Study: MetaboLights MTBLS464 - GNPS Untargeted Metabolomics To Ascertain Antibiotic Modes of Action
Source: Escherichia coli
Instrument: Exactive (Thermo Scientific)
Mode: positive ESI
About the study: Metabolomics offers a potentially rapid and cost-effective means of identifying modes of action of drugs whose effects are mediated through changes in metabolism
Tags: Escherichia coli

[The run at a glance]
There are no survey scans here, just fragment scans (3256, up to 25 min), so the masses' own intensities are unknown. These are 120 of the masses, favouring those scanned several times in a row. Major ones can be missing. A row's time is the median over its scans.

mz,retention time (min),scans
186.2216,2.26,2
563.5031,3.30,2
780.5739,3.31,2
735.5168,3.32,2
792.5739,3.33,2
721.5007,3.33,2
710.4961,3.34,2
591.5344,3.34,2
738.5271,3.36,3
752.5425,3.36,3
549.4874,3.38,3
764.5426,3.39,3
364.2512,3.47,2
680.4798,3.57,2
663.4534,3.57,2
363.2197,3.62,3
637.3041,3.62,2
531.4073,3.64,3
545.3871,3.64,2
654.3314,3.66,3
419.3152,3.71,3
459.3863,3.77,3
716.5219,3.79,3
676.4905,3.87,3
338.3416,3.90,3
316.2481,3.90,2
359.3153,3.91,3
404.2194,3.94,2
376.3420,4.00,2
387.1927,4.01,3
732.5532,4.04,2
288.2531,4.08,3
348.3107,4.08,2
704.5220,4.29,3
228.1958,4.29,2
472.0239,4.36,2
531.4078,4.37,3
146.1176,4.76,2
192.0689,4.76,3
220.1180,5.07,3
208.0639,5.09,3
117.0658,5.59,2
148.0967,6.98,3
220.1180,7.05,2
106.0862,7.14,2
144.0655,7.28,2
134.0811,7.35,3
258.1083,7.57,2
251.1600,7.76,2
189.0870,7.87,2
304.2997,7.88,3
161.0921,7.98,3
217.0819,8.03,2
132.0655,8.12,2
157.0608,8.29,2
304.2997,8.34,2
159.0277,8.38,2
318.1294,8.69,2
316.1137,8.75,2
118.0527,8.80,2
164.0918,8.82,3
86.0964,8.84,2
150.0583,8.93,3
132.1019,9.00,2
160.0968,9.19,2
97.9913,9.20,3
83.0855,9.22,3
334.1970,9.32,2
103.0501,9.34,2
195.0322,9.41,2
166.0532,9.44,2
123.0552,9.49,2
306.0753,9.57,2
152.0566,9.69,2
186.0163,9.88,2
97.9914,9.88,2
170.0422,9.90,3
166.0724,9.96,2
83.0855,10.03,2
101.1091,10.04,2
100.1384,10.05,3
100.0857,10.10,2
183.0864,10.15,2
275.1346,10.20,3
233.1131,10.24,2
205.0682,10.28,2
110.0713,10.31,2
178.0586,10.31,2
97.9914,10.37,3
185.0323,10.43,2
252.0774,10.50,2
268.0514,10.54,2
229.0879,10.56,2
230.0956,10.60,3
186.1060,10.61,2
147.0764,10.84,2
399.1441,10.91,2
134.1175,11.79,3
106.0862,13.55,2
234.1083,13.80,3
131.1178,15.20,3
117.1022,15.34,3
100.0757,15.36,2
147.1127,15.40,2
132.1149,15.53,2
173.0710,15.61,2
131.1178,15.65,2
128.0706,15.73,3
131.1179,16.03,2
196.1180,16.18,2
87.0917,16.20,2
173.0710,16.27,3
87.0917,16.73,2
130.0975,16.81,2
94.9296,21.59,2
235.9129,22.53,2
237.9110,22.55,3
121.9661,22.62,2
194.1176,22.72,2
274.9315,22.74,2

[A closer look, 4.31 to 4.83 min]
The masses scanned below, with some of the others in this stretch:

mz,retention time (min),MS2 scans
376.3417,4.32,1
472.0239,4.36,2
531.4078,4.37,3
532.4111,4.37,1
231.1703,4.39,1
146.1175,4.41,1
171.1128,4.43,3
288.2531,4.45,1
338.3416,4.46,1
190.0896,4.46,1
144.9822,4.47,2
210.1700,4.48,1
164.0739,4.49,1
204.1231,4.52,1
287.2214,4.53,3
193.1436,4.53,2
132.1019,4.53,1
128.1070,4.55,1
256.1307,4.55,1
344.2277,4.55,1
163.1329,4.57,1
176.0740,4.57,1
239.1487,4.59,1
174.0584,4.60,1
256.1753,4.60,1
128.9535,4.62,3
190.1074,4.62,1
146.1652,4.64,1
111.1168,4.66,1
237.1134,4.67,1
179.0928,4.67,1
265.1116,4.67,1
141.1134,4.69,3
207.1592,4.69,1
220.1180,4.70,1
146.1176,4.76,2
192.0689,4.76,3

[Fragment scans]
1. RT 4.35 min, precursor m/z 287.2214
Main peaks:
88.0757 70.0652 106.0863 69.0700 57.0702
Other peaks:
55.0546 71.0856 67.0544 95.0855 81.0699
By mass alone: 95.0855 C7H11+, 81.0699 C6H9+, 71.0856 C5H11+, 70.0652 C4H8N+, 69.0700 C5H9+, 67.0544 C5H7+, 57.0702 C4H9+, 55.0546 C4H7+. Formula: undetermined. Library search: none.

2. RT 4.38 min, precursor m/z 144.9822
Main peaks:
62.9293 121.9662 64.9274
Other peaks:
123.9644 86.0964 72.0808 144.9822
Formula: undetermined. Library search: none.

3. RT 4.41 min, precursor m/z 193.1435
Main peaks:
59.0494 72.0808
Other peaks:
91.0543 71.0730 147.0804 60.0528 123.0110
Best ion formula, uncertain: C9H21O4+. This ion alone may not settle the call.
Peak formulas, by exact mass: 59.0494 = C3H7O+; 91.0543 = C7H7+

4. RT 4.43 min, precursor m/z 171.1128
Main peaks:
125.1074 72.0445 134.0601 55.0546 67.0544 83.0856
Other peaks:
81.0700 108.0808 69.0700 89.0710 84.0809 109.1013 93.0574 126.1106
Ion formula C8H15N2O2+; adduct and structure open. A better scan would help confirm this.
Peak formulas, by exact mass: 55.0546 = C4H7+; 67.0544 = C5H7+; 69.0700 = C5H9+; 72.0445 = C3H6NO+; 81.0700 = C6H9+; 83.0856 = C6H11+; 84.0809 = C5H10N+; 89.0710 = C3H9N2O+; 108.0808 = C7H10N+; 125.1074 = C7H13N2+

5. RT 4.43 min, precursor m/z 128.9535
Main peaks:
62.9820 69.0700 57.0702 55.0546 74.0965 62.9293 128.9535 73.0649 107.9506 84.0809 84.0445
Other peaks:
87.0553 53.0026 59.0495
Formula: undetermined. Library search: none.

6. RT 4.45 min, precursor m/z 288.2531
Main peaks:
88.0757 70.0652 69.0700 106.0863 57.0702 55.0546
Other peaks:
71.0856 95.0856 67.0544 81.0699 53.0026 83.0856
Ion formula C16H34NO3+; adduct and structure open. Class: Fatty Acyls.
Peak formulas, by exact mass: 53.0026 = C3HO+; 55.0546 = C4H7+; 57.0702 = C4H9+; 67.0544 = C5H7+; 69.0700 = C5H9+; 70.0652 = C4H8N+; 71.0856 = C5H11+; 81.0699 = C6H9+; 83.0856 = C6H11+; 88.0757 = C4H10NO+; 95.0856 = C7H11+; 106.0863 = C4H12NO2+

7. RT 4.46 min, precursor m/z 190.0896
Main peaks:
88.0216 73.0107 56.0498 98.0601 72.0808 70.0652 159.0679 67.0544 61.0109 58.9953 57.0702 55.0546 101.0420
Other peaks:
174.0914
Likely formula C8H15NO2S ([M+H]+, ion C8H16NO2S+).
Peak formulas, by exact mass: 55.0546 = C4H7+; 56.0498 = C3H6N+; 57.0702 = C4H9+; 58.9953 = C2H3S+; 61.0109 = C2H5S+; 67.0544 = C5H7+; 70.0652 = C4H8N+; 72.0808 = C4H10N+; 73.0107 = C3H5S+; 88.0216 = C3H6NS+; 98.0601 = C5H8NO+; 101.0420 = C5H9S+
Possible structures for C8H15NO2S [M+H]+ (probability): 2-propan-2-yl-1,3-thiazinane-4-carboxylic acid, CC(C)C1NC(C(=O)O)CCS1 0.42; CC1(C)NC(C(=O)O)C(C)(C)S1 0.12; 2-ethyl-2-methyl-1,3-thiazinane-4-carboxylic acid, CCC1(C)NC(C(=O)O)CCS1 0.04; CC1(C)CNC(C(=O)O)CCS1 (in silico) 0.03; something else 0.39

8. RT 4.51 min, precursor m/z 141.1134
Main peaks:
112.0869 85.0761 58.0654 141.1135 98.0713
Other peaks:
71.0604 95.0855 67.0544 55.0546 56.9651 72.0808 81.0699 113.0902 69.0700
[M+H]+ of C6H12N4, probably Methenamine, C1N2CN3CN1CN(C2)C3. Class: Diazinanes.
Peak formulas, by exact mass: 55.0546 = C4H7+; 58.0654 = C3H8N+; 71.0604 = C3H7N2+; 72.0808 = C4H10N+; 85.0761 = C4H9N2+; 98.0713 = C4H8N3+; 112.0869 = C5H10N3+; 141.1135 = C6H13N4+ (precursor)
Possible structures for C6H12N4 [M+H]+ (probability): Methenamine, C1N2CN3CN1CN(C2)C3 0.86; something else 0.14

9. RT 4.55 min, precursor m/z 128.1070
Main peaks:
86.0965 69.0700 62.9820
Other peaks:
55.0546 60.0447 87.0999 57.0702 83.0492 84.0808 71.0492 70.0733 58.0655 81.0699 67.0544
Ion formula C7H14NO+; adduct and structure open.
Peak formulas, by exact mass: 55.0546 = C4H7+; 57.0702 = C4H9+; 58.0655 = C3H8N+; 60.0447 = C2H6NO+; 67.0544 = C5H7+; 69.0700 = C5H9+; 71.0492 = C4H7O+; 81.0699 = C6H9+; 83.0492 = C5H7O+; 84.0808 = C5H10N+; 86.0965 = C5H12N+
Possible structures (probability): 3-Amino-5-methylhexanoic acid, CC(C)CC(N)CC(=O)O as [M+H-H2O]+ 0.24; 4-butylazetidin-2-one, CCCCC1CC(=O)N1 as [M+H]+ 0.05; 3-Amino-4-methylhexanoic acid, CCC(C)C(N)CC(=O)O as [M+H-H2O]+ 0.04; 4-(2-methylpropyl)azetidin-2-one, CC(C)CC1CC(=O)N1 as [M+H]+ 0.03; something else 0.64

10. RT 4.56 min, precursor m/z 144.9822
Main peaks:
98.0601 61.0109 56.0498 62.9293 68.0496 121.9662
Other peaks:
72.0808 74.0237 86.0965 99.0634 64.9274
Formula: undetermined. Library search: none.

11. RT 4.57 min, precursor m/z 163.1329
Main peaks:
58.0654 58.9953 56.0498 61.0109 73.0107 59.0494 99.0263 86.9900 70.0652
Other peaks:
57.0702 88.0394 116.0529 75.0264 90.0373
By mass alone: 59.0494 C3H7O+, 57.0702 C4H9+. Formula: undetermined. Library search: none.

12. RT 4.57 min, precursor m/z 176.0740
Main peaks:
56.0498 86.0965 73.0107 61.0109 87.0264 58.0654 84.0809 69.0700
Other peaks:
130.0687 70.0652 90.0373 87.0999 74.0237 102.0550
Likely formula C7H13NO2S ([M+H]+, ion C7H14NO2S+). Class: Carboxylic acids and derivatives.
Peak formulas, by exact mass: 56.0498 = C3H6N+; 58.0654 = C3H8N+; 61.0109 = C2H5S+; 69.0700 = C5H9+; 70.0652 = C4H8N+; 73.0107 = C3H5S+; 74.0237 = C2H4NO2+; 84.0809 = C5H10N+; 86.0965 = C5H12N+; 87.0264 = C4H7S+; 90.0373 = C3H8NS+; 102.0550 = C4H8NO2+; 130.0687 = C6H12NS+
Possible structures for C7H13NO2S [M+H]+ (probability): 2,2-dimethyl-1,3-thiazinane-4-carboxylic acid, CC1(C)NC(C(=O)O)CCS1 0.24; 2-ethyl-1,3-thiazinane-4-carboxylic acid, CCC1NC(C(=O)O)CCS1 0.23; 2-amino-4-prop-1-enylsulfanylbutanoic acid, CC=CSCCC(N)C(=O)O 0.04; something else 0.49

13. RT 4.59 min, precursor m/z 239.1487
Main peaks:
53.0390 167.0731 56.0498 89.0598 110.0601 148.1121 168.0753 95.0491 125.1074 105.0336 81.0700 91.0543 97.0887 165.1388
By mass alone: 165.1388 C10H17N2+, 125.1074 C7H13N2+, 110.0601 C6H8NO+, 89.0598 C4H9O2+, 56.0498 C3H6N+, 53.0390 C4H5+. Formula: undetermined. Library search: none.

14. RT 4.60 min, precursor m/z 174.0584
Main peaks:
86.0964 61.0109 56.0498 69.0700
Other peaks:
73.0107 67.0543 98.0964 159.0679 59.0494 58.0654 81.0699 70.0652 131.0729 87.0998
Ion formula C7H12NO2S+; adduct and structure open.
Peak formulas, by exact mass: 56.0498 = C3H6N+; 58.0654 = C3H8N+; 59.0494 = C3H7O+; 61.0109 = C2H5S+; 67.0543 = C5H7+; 69.0700 = C5H9+; 70.0652 = C4H8N+; 73.0107 = C3H5S+; 81.0699 = C6H9+; 86.0964 = C5H12N+; 98.0964 = C6H12N+

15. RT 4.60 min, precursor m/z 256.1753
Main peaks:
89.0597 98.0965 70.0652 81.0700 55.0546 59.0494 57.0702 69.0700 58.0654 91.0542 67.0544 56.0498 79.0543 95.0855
Best ion formula, uncertain: C10H26NO6+. This spectrum alone may not be enough to confirm it.
Peak formulas, by exact mass: 55.0546 = C4H7+; 57.0702 = C4H9+; 59.0494 = C3H7O+; 67.0544 = C5H7+; 69.0700 = C5H9+; 79.0543 = C6H7+; 81.0700 = C6H9+; 89.0597 = C4H9O2+; 91.0542 = C7H7+; 95.0855 = C7H11+

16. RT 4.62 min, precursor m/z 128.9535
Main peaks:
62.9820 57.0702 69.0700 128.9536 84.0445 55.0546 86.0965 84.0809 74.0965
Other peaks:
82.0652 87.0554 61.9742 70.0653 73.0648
Formula: undetermined. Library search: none.

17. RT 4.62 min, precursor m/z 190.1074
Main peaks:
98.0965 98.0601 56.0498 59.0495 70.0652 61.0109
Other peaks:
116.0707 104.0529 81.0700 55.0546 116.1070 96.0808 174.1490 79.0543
Ion formula C8H16NO4+; adduct and structure open.
Peak formulas, by exact mass: 55.0546 = C4H7+; 56.0498 = C3H6N+; 59.0495 = C3H7O+; 70.0652 = C4H8N+; 79.0543 = C6H7+; 81.0700 = C6H9+; 96.0808 = C6H10N+; 98.0601 = C5H8NO+; 98.0965 = C6H12N+; 116.0707 = C5H10NO2+; 116.1070 = C6H14NO+

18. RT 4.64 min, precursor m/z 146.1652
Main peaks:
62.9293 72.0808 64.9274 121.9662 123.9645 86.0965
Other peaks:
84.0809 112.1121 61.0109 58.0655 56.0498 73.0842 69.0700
Ion formula C7H20N3+; adduct and structure open. Some main peaks are unassigned, so the spectrum may be mixed.

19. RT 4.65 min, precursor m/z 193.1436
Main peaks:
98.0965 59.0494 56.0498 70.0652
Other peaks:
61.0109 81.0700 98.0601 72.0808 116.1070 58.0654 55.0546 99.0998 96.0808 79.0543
By mass alone: 116.1070 C6H14NO+, 98.0965 C6H12N+, 96.0808 C6H10N+, 72.0808 C4H10N+, 70.0652 C4H8N+, 59.0494 C3H7O+, 58.0654 C3H8N+, 56.0498 C3H6N+. Formula: undetermined. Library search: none.

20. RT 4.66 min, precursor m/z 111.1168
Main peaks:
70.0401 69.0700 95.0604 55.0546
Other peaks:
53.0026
Ion formula C8H15+; adduct and structure open. Some main peaks are unassigned, so the spectrum may be mixed.

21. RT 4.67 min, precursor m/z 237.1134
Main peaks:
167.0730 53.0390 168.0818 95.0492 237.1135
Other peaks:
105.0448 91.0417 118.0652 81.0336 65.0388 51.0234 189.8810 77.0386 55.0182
Ranked ion formulas (unconfirmed): C14H13N4+, score 0.86. If right, neutral C14H12N4, [M+H]+. Assuming C14H13N4+: fragments: 118.0652 C8H8N+, 105.0448 C6H5N2+, 77.0386 C6H5+, 65.0388 C5H5+, 53.0390 C4H5+, 51.0234 C4H3+. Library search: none.

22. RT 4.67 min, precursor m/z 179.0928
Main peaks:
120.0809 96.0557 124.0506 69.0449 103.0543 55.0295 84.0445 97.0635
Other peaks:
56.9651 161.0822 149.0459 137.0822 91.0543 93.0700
Ion formula C8H11N4O+; adduct and structure open.
Peak formulas, by exact mass: 55.0295 = C2H3N2+; 69.0449 = C3H5N2+; 84.0445 = C4H6NO+; 96.0557 = C4H6N3+; 124.0506 = C5H6N3O+; 137.0822 = C6H9N4+; 149.0459 = C6H5N4O+; 161.0822 = C8H9N4+

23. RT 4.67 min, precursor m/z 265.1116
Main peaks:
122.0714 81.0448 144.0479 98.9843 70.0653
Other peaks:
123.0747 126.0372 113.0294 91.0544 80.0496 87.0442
C12H17N4OS, [M]+: Thiamine or an isomer (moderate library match). Cc1ncc(C[n+]2csc(CCO)c2C)c(=N)[nH]1. Class: Organoheterocyclic compounds > Diazines.
Peak formulas, by exact mass: 80.0496 = C5H6N+; 81.0448 = C4H5N2+; 122.0714 = C6H8N3+; 126.0372 = C6H8NS+; 144.0479 = C6H10NOS+

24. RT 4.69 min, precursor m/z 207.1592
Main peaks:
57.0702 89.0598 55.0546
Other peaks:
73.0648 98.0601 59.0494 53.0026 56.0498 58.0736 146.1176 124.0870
[M+H]+ of C10H22O4; a weak lead is Triethylene glycol monobutyl ether, CCCCOCCOCCOCCO or something close to it. Class: Organooxygen compounds.
Peak formulas, by exact mass: 53.0026 = C3HO+; 55.0546 = C4H7+; 57.0702 = C4H9+; 59.0494 = C3H7O+; 73.0648 = C4H9O+; 89.0598 = C4H9O2+
Possible structures for C10H22O4 [M+H]+ (probability): Triethylene glycol monobutyl ether, CCCCOCCOCCOCCO 0.37; something else 0.63

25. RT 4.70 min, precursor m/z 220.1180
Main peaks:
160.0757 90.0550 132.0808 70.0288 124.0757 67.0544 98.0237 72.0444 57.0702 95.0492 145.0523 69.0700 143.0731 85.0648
Ion formula C9H18NO5+; adduct and structure open.
Peak formulas, by exact mass: 57.0702 = C4H9+; 67.0544 = C5H7+; 69.0700 = C5H9+; 70.0288 = C3H4NO+; 72.0444 = C3H6NO+; 85.0648 = C5H9O+; 90.0550 = C3H8NO2+; 95.0492 = C6H7O+; 98.0237 = C4H4NO2+; 124.0757 = C7H10NO+

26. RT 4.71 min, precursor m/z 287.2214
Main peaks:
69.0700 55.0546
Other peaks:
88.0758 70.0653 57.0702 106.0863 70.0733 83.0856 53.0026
By mass alone: 70.0653 C4H8N+, 69.0700 C5H9+, 57.0702 C4H9+, 55.0546 C4H7+. Formula: undetermined. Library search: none.

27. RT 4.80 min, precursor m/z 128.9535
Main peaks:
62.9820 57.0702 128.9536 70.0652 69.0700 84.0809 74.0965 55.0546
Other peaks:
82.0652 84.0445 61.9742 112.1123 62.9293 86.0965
Formula: undetermined. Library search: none.

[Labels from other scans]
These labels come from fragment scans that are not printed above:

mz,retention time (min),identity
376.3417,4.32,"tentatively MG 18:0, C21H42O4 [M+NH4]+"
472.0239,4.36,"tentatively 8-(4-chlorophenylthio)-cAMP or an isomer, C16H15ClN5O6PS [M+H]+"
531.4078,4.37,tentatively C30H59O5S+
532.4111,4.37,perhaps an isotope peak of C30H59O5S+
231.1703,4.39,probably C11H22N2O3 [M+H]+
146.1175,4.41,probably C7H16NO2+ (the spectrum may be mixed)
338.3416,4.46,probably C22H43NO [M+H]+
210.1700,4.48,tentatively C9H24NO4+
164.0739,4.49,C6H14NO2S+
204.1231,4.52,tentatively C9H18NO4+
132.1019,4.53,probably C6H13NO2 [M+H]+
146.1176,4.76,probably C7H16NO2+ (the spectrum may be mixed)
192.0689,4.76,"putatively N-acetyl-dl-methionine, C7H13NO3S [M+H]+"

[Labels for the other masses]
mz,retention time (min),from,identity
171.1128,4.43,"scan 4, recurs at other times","probably C8H15N2O2+ (perhaps background, or a peak's tail)"
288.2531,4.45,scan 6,C16H34NO3+
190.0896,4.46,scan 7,probably C8H15NO2S [M+H]+
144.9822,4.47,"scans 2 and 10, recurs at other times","unknown (perhaps background, or a peak's tail)"
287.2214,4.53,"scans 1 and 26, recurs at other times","unknown (perhaps background, or a peak's tail)"
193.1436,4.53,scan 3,tentatively C9H21O4+
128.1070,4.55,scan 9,C7H14NO+
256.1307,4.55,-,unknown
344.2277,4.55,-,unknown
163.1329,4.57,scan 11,unknown
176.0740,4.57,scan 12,probably C7H13NO2S [M+H]+
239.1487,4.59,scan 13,unknown
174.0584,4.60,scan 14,C7H12NO2S+
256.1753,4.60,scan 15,tentatively C10H26NO6+
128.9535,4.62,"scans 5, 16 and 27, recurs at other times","unknown (perhaps background, or a peak's tail)"
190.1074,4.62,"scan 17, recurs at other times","C8H16NO4+ (perhaps background, or a peak's tail)"
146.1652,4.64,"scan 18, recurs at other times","probably C7H20N3+ (the spectrum may be mixed) (perhaps background, or a peak's tail)"
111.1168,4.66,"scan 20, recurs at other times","probably C8H15+ (the spectrum may be mixed) (perhaps background, or a peak's tail)"
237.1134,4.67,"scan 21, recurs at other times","unknown (perhaps background, or a peak's tail)"
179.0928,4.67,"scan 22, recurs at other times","C8H11N4O+ (perhaps background, or a peak's tail)"
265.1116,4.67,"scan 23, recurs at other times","tentatively Thiamine or an isomer, C12H17N4OS [M]+ (perhaps background, or a peak's tail)"
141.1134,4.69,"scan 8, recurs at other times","likely Methenamine, C6H12N4 [M+H]+, usually a lab contaminant (perhaps background, or a peak's tail)"
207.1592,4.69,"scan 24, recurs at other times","tentatively Triethylene glycol monobutyl ether or an isomer, C10H22O4 [M+H]+, usually a lab contaminant (perhaps background, or a peak's tail)"
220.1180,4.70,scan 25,C9H18NO5+